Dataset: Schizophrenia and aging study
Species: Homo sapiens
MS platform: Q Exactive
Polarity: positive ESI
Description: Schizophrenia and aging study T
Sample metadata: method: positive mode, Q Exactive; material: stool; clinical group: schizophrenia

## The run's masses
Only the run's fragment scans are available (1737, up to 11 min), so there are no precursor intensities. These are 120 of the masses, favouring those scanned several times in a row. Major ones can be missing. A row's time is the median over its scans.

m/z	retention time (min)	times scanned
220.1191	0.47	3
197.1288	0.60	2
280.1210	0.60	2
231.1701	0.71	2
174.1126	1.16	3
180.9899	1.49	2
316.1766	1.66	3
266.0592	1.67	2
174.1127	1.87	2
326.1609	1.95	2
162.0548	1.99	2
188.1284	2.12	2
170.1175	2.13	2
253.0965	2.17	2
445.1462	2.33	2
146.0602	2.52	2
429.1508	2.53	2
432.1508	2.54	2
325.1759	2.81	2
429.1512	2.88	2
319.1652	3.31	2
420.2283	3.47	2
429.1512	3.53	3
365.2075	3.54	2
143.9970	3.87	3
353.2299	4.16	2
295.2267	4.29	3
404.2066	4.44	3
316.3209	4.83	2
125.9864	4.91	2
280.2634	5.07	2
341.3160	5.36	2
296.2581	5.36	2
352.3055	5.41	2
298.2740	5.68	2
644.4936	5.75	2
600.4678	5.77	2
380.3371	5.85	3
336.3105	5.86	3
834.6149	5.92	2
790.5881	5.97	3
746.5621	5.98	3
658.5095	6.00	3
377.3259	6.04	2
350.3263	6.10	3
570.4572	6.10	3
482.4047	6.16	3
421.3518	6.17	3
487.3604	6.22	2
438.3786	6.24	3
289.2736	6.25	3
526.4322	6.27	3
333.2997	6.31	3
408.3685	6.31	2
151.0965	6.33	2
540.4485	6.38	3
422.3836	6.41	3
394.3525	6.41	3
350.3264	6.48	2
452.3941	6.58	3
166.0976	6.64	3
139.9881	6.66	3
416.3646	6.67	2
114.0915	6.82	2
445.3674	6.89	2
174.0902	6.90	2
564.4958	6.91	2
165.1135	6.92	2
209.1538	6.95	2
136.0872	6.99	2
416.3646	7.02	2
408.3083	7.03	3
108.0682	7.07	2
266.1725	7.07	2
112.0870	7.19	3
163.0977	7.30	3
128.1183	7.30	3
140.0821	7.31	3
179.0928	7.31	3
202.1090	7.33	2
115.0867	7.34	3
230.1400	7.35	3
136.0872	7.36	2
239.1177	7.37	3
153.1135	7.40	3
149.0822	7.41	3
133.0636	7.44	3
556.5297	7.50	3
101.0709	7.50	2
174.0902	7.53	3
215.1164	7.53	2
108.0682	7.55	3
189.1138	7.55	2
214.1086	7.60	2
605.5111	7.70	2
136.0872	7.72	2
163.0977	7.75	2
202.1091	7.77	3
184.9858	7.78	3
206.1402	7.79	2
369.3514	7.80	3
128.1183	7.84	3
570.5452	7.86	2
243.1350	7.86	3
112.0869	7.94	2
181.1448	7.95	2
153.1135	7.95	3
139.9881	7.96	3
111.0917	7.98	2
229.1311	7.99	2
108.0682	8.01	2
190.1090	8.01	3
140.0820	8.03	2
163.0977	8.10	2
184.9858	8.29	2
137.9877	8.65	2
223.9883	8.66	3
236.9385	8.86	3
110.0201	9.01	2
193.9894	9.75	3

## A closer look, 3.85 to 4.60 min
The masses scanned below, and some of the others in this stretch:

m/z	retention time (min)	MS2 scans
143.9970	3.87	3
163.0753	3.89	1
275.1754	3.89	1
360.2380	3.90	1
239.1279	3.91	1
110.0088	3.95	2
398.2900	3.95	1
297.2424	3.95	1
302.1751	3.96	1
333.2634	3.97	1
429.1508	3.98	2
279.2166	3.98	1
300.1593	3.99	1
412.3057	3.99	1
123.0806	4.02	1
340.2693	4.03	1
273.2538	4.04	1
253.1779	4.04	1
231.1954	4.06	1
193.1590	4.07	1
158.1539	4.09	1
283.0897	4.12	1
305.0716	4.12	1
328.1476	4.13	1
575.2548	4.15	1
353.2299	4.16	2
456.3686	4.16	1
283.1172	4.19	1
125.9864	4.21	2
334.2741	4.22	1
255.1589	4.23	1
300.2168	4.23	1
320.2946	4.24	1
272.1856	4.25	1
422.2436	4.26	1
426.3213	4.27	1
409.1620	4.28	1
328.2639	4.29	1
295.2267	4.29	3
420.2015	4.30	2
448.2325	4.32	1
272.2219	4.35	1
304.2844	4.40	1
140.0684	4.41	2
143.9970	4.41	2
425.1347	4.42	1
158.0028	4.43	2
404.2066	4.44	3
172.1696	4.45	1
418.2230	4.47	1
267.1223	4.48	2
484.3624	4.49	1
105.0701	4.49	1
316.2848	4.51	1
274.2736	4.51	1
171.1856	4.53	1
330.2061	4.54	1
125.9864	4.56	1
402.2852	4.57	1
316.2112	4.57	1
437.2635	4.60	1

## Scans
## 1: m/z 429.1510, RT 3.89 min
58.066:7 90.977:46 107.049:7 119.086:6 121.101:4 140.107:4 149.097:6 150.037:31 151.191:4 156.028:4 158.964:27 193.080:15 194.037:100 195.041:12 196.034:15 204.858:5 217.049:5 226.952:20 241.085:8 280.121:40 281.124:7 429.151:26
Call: [M+H]+ of C22H25ClN4OS; a weak lead is CSc1ccccc1C(=N)N1CCN(CCc2cc3c(cc2Cl)NC(=O)C3)CC1 or something close to it. Likely class: Indoles and derivatives.
Candidates for C22H25ClN4OS [M+H]+, with the chance of each:
  CSc1ccccc1C(=N)N1CCN(CCc2cc3c(cc2Cl)NC(=O)C3)CC1, p=35%
  something else, p=65%
Peaks:
  429.151 C22H26ClN4OS+ precursor
  280.121 C14H19ClN3O+
  241.085 C10H14ClN4O+
  196.034 C13H8S+•
  194.037 C10H9ClNO+
  193.080 C10H13N2S+
  150.037 C8H8NS+
  149.097 C10H13O+
  140.107 C8H14NO+
  121.101 C9H13+
  119.086 C9H11+
  107.049 C7H7O+
  58.066 C3H8N+

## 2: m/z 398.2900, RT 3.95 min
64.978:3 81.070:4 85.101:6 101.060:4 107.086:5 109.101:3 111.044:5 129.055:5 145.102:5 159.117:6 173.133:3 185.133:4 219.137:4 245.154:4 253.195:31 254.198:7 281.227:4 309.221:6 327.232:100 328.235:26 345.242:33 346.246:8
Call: Ion C22H40NO5+, likely [M+NH4]+ of C22H36O5; structure open.
Candidates for C22H36O5 [M+NH4]+, with the chance of each:
  Bisnorcholic acid, CC(C(=O)O)C1CCC2C3C(O)CC4CC(O)CCC4(C)C3CC(O)C12C, p=18%
  Dinoravicholic acid, CC(C(=O)O)C1C(O)CC2C3C(O)CC4CC(O)CCC4(C)C3CCC21C, p=5%
  CC12CCC(O)CC1CC(O)C1C3CCC(CCCC(=O)O)C3C(O)CC12, p=5%
  Dinorhyocholic acid, CC(C(=O)O)C1CCC2C3C(O)C(O)C4CC(O)CCC4(C)C3CCC12C, p=3%
  CC(C(=O)O)C1CCC2C3CCC4CC(O)(O)CCC4(C)C3CC(O)C12C, p=3%
  something else, p=66%
Peaks:
  345.242 C22H33O3+ loss of 2 H2O + NH3
  327.232 C22H31O2+
  309.221 C22H29O+
  281.227 C21H29+
  253.195 C19H25+
  159.117 C12H15+
  145.102 C11H13+
  129.055 C6H9O3+
  111.044 C6H7O2+
  107.086 C8H11+
  101.060 C5H9O2+
  85.101 C6H13+

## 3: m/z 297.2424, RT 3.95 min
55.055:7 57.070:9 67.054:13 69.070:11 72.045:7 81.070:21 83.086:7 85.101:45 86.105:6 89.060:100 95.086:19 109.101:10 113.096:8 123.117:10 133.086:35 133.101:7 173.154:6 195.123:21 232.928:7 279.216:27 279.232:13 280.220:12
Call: Ion C18H33O3+, likely [M+H]+ of C18H32O3; structure open.
Peaks:
  279.232 C18H31O2+ loss of H2O
  173.154 C10H21O2+
  133.101 C10H13+
  123.117 C9H15+
  113.096 C7H13O+
  109.101 C8H13+
  95.086 C7H11+
  85.101 C6H13+
  83.086 C6H11+
  81.070 C6H9+
  69.070 C5H9+
  67.054 C5H7+
  57.070 C4H9+
  55.055 C4H7+

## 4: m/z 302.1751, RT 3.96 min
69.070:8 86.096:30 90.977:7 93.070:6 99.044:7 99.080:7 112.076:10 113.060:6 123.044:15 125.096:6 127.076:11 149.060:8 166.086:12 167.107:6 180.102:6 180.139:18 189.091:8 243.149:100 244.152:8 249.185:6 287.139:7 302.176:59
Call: Ion C18H24NO3+, likely [M+H]+ of C18H23NO3; structure open.

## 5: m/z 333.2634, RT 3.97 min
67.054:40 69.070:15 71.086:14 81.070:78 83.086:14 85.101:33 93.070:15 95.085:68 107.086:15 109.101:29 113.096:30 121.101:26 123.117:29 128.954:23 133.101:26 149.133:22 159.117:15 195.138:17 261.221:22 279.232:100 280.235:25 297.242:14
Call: Ion C18H37O5+, likely [M+H]+ of C18H36O5; structure open.
Candidates for C18H36O5 [M+H]+, with the chance of each:
  CCCCCC(O)C(O)CC(O)CCCCCCCCC(=O)O (in silico), p=5%
  9,10,13-trihydroxystearic acid, CCCCCC(O)CCC(O)C(O)CCCCCCCC(=O)O, p=4%
  9,12,13-trihydroxyoctadecanoic acid, CCCCCC(O)C(O)CCC(O)CCCCCCCC(=O)O (in silico), p=3%
  something else, p=88%
Peaks:
  297.242 C18H33O3+ loss of 2 H2O
  279.232 C18H31O2+ loss of 3 H2O
  261.221 C18H29O+
  159.117 C12H15+
  149.133 C11H17+
  133.101 C10H13+
  123.117 C9H15+
  121.101 C9H13+
  113.096 C7H13O+
  109.101 C8H13+
  107.086 C8H11+
  95.085 C7H11+
  93.070 C7H9+
  85.101 C6H13+
  83.086 C6H11+
  81.070 C6H9+
  71.086 C5H11+
  69.070 C5H9+
  67.054 C5H7+

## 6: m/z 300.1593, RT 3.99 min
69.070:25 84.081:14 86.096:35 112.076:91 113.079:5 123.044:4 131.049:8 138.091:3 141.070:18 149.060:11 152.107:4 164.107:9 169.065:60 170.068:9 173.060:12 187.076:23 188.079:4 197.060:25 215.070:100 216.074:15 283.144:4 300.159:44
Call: [M+H]+ of C18H21NO3; best candidate, uncertain: O=C(C=CC=CC=Cc1ccc(O)c(O)c1)N1CCCCC1.
Candidates for C18H21NO3 [M+H]+, with the chance of each:
  O=C(C=CC=CC=Cc1ccc(O)c(O)c1)N1CCCCC1, p=56%
  something else, p=44%
Peaks:
  300.159 C18H22NO3+ precursor
  215.070 C13H11O3+ loss of C5H11N
  197.060 C13H9O2+
  187.076 C12H11O2+
  173.060 C11H9O2+
  169.065 C12H9O+
  164.107 C10H14NO+
  152.107 C9H14NO+
  149.060 C9H9O2+
  141.070 C11H9+
  131.049 C9H7O+
  112.076 C6H10NO+
  86.096 C5H12N+
  84.081 C5H10N+
  69.070 C5H9+

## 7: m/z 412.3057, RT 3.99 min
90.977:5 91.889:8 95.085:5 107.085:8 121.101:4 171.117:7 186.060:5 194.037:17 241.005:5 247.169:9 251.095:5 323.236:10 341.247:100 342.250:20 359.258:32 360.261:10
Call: [M+NH4]+ of C23H38O5; best candidate, uncertain: Norcholic acid, CC(CC(=O)O)C1CCC2C3C(O)CC4CC(O)CCC4(C)C3CC(O)C12C. Likely class: Steroids and steroid derivatives.
Candidates for C23H38O5 [M+NH4]+, with the chance of each:
  Norcholic acid, CC(CC(=O)O)C1CCC2C3C(O)CC4CC(O)CCC4(C)C3CC(O)C12C, p=60%
  Noravicholic acid, CC(CC(=O)O)C1C(O)CC2C3C(O)CC4CC(O)CCC4(C)C3CCC21C, p=8%
  CC(CCC(=O)O)C1CCC2C1C(O)CC1C2C(O)CC2CC(O)CCC21C, p=5%
  CC12CCC(O)CC1CC(O)C1C2CC(O)C2(C)C(CCCC(=O)O)CCC12, p=3%
  CC(CCC(=O)O)C1CCC2C3C(O)CC4CC(O)CCC4C3CC(O)C12C, p=3%
  something else, p=21%
Peaks:
  359.258 C23H35O3+ loss of 2 H2O + NH3
  341.247 C23H33O2+
  171.117 C13H15+
  121.101 C9H13+
  107.085 C8H11+
  95.085 C7H11+

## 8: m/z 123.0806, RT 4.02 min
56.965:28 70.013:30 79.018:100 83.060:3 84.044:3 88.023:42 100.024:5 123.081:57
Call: Ion C8H11O+, likely [M+H]+ of C8H10O; structure open.

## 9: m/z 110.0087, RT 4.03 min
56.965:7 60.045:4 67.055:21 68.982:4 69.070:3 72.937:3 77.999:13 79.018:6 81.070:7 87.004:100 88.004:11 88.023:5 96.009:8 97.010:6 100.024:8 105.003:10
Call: Reads as magnesium adduct ion (MgC3H4NO2+).

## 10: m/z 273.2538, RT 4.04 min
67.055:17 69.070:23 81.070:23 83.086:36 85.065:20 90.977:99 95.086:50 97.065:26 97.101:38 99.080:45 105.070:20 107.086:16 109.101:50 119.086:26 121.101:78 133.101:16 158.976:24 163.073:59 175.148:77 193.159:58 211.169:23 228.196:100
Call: Neutral losses: C2H7N to 228.196. Small ions: 109.101 C8H13+, 99.080 C6H11O+, 97.101 C7H13+, 95.086 C7H11+, 85.065 C5H9O+, 83.086 C6H11+, 81.070 C6H9+, 69.070 C5H9+, 67.055 C5H7+.

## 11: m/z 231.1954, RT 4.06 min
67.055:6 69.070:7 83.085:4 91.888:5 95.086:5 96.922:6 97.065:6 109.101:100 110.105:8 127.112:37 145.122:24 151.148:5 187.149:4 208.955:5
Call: Ion C13H27O3+, likely [M+H]+ of C13H26O3; structure open.
Peaks:
  151.148 C11H19+
  145.122 C8H17O2+ loss of C5H10O
  127.112 C8H15O+
  109.101 C8H13+
  97.065 C6H9O+
  95.086 C7H11+
  69.070 C5H9+
  67.055 C5H7+

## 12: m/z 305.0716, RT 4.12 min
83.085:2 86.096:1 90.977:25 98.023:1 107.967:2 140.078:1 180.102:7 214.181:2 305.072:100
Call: The ion is C16H14N2NaOS+. This ion alone may not settle the call.

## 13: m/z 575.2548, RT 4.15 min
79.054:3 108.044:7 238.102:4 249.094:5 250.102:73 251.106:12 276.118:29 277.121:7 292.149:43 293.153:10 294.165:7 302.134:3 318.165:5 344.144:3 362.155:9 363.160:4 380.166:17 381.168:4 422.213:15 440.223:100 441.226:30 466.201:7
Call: C33H35FN2O6, [M+H]+: para-Hydroxyatorvastatin or an isomer (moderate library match). CC(C)c1c(C(=O)Nc2ccc(O)cc2)c(-c2ccccc2)c(-c2ccc(F)cc2)n1CCC(O)CC(O)CC(=O)O Could also be ortho-Hydroxyatorvastatin (CC(C)c1c(C(=O)Nc2ccccc2O)c(-c2ccccc2)c(-c2ccc(F)cc2)n1CCC(O)CC(O)CC(=O)O).
Peaks:
  466.201 C30H28NO4+
  344.144 C23H19FNO+
  318.165 C22H21FN+
  302.134 C21H17FN+
  294.165 C20H21FN+
  292.149 C20H19FN+
  276.118 C19H15FN+
  250.102 C17H13FN+
  238.102 C16H13FN+
  108.044 C6H6NO+
  79.054 C6H7+

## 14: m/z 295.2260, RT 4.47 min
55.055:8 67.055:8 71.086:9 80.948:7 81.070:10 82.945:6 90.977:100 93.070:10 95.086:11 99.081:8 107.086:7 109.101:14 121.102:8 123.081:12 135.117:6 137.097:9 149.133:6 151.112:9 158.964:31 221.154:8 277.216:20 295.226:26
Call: Ion C18H31O3+, likely [M+H]+ of C18H30O3; structure open. Much of the strong signal is not assigned to this ion.

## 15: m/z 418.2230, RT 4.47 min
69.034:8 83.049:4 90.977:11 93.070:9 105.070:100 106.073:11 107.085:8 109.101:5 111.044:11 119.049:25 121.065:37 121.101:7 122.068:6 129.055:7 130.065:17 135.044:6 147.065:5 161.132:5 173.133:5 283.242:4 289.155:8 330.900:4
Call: Tentative composition C23H32NO6+. This scan alone may not settle the call.
Peaks:
  283.242 C21H31+
  173.133 C13H17+
  161.132 C12H17+
  147.065 C6H11O4+
  135.044 C8H7O2+
  129.055 C6H9O3+
  121.101 C9H13+
  121.065 C8H9O+
  119.049 C8H7O+
  111.044 C6H7O2+
  109.101 C8H13+
  107.085 C8H11+
  105.070 C8H9+
  93.070 C7H9+
  83.049 C5H7O+
  69.034 C4H5O+

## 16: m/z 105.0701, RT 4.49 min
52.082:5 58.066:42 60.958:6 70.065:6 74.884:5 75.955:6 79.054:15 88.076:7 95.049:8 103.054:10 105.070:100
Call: Small ions: 103.054 C8H7+, 79.054 C6H7+.

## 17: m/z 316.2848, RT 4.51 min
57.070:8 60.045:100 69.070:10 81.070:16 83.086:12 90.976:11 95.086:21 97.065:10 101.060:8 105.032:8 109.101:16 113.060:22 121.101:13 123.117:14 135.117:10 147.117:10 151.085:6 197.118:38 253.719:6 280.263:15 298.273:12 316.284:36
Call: Ion C18H38NO3+, likely [M+H]+ of C18H37NO3; structure open.
Peaks:
  316.284 C18H38NO3+ precursor
  298.273 C18H36NO2+ loss of H2O
  280.263 C18H34NO+ loss of 2 H2O
  147.117 C11H15+
  135.117 C10H15+
  123.117 C9H15+
  121.101 C9H13+
  113.060 C6H9O2+
  109.101 C8H13+
  101.060 C5H9O2+
  97.065 C6H9O+
  95.086 C7H11+
  83.086 C6H11+
  81.070 C6H9+
  69.070 C5H9+
  60.045 C2H6NO+
  57.070 C4H9+

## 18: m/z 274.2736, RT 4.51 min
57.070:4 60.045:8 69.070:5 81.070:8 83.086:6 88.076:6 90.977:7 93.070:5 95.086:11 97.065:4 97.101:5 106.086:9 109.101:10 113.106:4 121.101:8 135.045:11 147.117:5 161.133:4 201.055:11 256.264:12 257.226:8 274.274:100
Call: The ion is C16H36NO2+. This scan alone may not settle the call.
Peaks:
  274.274 C16H36NO2+ precursor
  256.264 C16H34NO+ loss of H2O
  121.101 C9H13+
  109.101 C8H13+
  106.086 C4H12NO2+
  97.101 C7H13+
  97.065 C6H9O+
  95.086 C7H11+
  93.070 C7H9+
  88.076 C4H10NO+
  83.086 C6H11+
  81.070 C6H9+
  69.070 C5H9+
  60.045 C2H6NO+
  57.070 C4H9+

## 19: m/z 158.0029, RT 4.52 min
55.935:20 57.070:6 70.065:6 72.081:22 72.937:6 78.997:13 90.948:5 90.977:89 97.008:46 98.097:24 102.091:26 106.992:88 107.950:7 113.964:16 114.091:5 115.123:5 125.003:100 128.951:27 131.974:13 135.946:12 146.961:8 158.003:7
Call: Not annotated.

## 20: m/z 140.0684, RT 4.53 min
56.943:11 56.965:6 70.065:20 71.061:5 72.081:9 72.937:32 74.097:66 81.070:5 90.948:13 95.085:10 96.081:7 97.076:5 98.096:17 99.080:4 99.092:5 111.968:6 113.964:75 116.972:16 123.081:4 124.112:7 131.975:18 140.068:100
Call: Small ions: 72.081 C4H10N+, 71.061 C3H7N2+, 70.065 C4H8N+.

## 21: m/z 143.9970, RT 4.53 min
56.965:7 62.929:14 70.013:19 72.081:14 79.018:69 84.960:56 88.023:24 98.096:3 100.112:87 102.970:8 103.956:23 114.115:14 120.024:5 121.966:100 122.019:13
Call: Small ions: 79.018 C5H3O+.

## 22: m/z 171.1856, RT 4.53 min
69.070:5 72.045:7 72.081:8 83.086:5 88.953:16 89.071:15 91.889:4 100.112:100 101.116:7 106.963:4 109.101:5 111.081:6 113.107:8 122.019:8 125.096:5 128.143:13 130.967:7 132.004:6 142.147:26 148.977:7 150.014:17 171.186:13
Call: Ion C10H23N2+, likely [M+H]+ of C10H22N2; structure open.
Peaks:
  171.186 C10H23N2+ precursor
  128.143 C8H18N+ loss of C2H5N
  113.107 C6H13N2+ loss of C4H10
  100.112 C6H14N+ loss of C4H9N
  83.086 C6H11+ loss of C4H12N2
  72.081 C4H10N+ loss of C6H13N
  69.070 C5H9+

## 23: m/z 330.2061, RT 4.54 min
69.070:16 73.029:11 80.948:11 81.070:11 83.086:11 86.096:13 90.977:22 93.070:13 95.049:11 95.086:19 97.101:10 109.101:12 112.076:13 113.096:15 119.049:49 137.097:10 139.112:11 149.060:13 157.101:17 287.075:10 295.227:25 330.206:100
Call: Ion C20H28NO3+, likely [M+H]+ of C20H27NO3; structure open.
Candidates for C20H27NO3 [M+H]+, with the chance of each:
  Trilostane, CC12CCC3C(CCC45OC4C(O)=C(C#N)CC35C)C1CCC2O, p=17%
  Pipertipine, O=C(CCCCCC=Cc1ccc2c(c1)OCO2)N1CCCCC1, p=6%
  something else, p=77%
Peaks:
  330.206 C20H28NO3+ precursor
  157.101 C12H13+
  149.060 C9H9O2+
  139.112 C9H15O+
  137.097 C9H13O+
  119.049 C8H7O+
  113.096 C7H13O+
  112.076 C6H10NO+
  109.101 C8H13+
  97.101 C7H13+
  95.086 C7H11+
  95.049 C6H7O+
  93.070 C7H9+
  86.096 C5H12N+
  83.086 C6H11+
  81.070 C6H9+
  73.029 C3H5O2+
  69.070 C5H9+

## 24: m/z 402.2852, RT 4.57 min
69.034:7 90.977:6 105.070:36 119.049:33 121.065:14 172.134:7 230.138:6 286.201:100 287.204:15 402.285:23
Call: Tentative composition C21H40NO6+.
Candidates for C21H39NO6 [M+H]+, with the chance of each:
  butyl 3-[bis(3-butoxy-3-oxopropyl)amino]propanoate, CCCCOC(=O)CCN(CCC(=O)OCCCC)CCC(=O)OCCCC, p=41%
  CC(C)COC(=O)CCN(CCC(=O)OCC(C)C)CCC(=O)OCC(C)C, p=4%
  something else, p=55%
Peaks:
  402.285 C21H40NO6+ precursor
  286.201 C15H28NO4+
  230.138 C11H20NO4+
  172.134 C9H18NO2+
  121.065 C8H9O+
  119.049 C8H7O+
  105.070 C8H9+
  69.034 C4H5O+

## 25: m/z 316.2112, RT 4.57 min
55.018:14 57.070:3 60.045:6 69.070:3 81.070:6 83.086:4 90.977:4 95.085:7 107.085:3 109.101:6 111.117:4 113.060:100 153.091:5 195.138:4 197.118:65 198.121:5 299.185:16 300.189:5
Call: Ion C16H30NO5+, likely [M+NH4]+ of C16H26O5; structure open.
Peaks:
  299.185 C16H27O5+ loss of NH3
  197.118 C11H17O3+
  195.138 C12H19O2+
  153.091 C9H13O2+
  113.060 C6H9O2+
  109.101 C8H13+
  95.085 C7H11+
  81.070 C6H9+
  55.018 C3H3O+

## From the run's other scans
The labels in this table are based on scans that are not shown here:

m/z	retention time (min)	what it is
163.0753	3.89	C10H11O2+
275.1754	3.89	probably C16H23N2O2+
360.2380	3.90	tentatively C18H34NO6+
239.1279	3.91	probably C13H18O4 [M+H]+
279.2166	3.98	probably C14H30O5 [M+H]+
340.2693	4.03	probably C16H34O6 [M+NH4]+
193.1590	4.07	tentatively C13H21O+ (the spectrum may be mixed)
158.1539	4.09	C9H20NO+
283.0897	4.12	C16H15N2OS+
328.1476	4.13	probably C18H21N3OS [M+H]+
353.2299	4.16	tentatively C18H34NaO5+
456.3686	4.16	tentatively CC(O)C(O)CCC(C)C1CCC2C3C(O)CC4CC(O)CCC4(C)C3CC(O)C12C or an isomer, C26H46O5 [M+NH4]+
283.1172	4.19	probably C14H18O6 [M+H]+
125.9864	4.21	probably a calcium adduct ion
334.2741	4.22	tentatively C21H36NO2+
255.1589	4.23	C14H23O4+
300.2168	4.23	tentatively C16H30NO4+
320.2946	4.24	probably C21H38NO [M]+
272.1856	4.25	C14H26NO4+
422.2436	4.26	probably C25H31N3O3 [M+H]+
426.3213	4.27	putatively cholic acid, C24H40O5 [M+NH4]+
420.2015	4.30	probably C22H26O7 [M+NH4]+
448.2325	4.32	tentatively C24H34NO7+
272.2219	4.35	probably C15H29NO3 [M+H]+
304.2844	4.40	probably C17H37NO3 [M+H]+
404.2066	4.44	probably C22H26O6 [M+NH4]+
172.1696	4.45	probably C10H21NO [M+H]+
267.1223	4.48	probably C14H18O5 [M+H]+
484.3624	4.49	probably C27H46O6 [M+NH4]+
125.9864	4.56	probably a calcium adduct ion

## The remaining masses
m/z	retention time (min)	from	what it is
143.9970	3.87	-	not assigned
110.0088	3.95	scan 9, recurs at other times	probably a magnesium adduct ion (perhaps background, or a peak's tail)
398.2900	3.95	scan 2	probably C22H36O5 [M+NH4]+
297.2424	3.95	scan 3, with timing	probably [M+H-2H2O]+ of the molecule that gives 333.2634 (C18H36O5)
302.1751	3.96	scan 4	probably C18H23NO3 [M+H]+
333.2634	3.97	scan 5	probably C18H36O5 [M+H]+
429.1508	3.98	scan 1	tentatively CSc1ccccc1C(=N)N1CCN(CCc2cc3c(cc2Cl)NC(=O)C3)CC1 or an isomer, C22H25ClN4OS [M+H]+
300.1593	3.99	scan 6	tentatively O=C(C=CC=CC=Cc1ccc(O)c(O)c1)N1CCCCC1, C18H21NO3 [M+H]+
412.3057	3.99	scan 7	tentatively Norcholic acid, C23H38O5 [M+NH4]+
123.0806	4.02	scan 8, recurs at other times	probably C8H10O [M+H]+ (perhaps background, or a peak's tail)
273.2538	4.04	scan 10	not assigned
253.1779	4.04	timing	probably [M+Na]+ of the molecule that gives 231.1954 (C13H26O3)
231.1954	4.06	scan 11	probably C13H26O3 [M+H]+
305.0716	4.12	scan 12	probably C16H14N2NaOS+
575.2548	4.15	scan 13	tentatively para-Hydroxyatorvastatin or an isomer, C33H35FN2O6 [M+H]+
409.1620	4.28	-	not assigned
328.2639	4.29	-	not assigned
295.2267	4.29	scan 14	probably C18H30O3 [M+H]+ (the spectrum may be mixed)
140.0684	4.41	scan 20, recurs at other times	not assigned (perhaps background, or a peak's tail)
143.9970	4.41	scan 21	not assigned
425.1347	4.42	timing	probably [M+K]+ of the molecule that gives 404.2066 (C22H26O6)
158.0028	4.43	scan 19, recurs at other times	not assigned (perhaps background, or a peak's tail)
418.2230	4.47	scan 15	tentatively C23H32NO6+
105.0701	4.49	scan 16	not assigned
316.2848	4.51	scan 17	probably C18H37NO3 [M+H]+
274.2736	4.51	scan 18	probably C16H36NO2+
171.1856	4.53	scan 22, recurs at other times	probably C10H22N2 [M+H]+ (perhaps background, or a peak's tail)
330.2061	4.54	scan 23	probably C20H27NO3 [M+H]+
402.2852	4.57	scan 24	tentatively C21H40NO6+
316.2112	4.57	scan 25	probably C16H26O5 [M+NH4]+
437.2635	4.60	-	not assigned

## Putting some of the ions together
- At 3.97 min, 2 masses probably come from one molecule, C18H36O5: 333.2634 [M+H]+ and 297.2424 [M+H-2H2O]+.
- At 4.06 min, 2 masses probably come from one molecule, C13H26O3: 231.1954 [M+H]+ and 253.1779 [M+Na]+.
- At 4.44 min, 2 masses probably come from one molecule, C22H26O6: 404.2066 [M+NH4]+ and 425.1347 [M+K]+.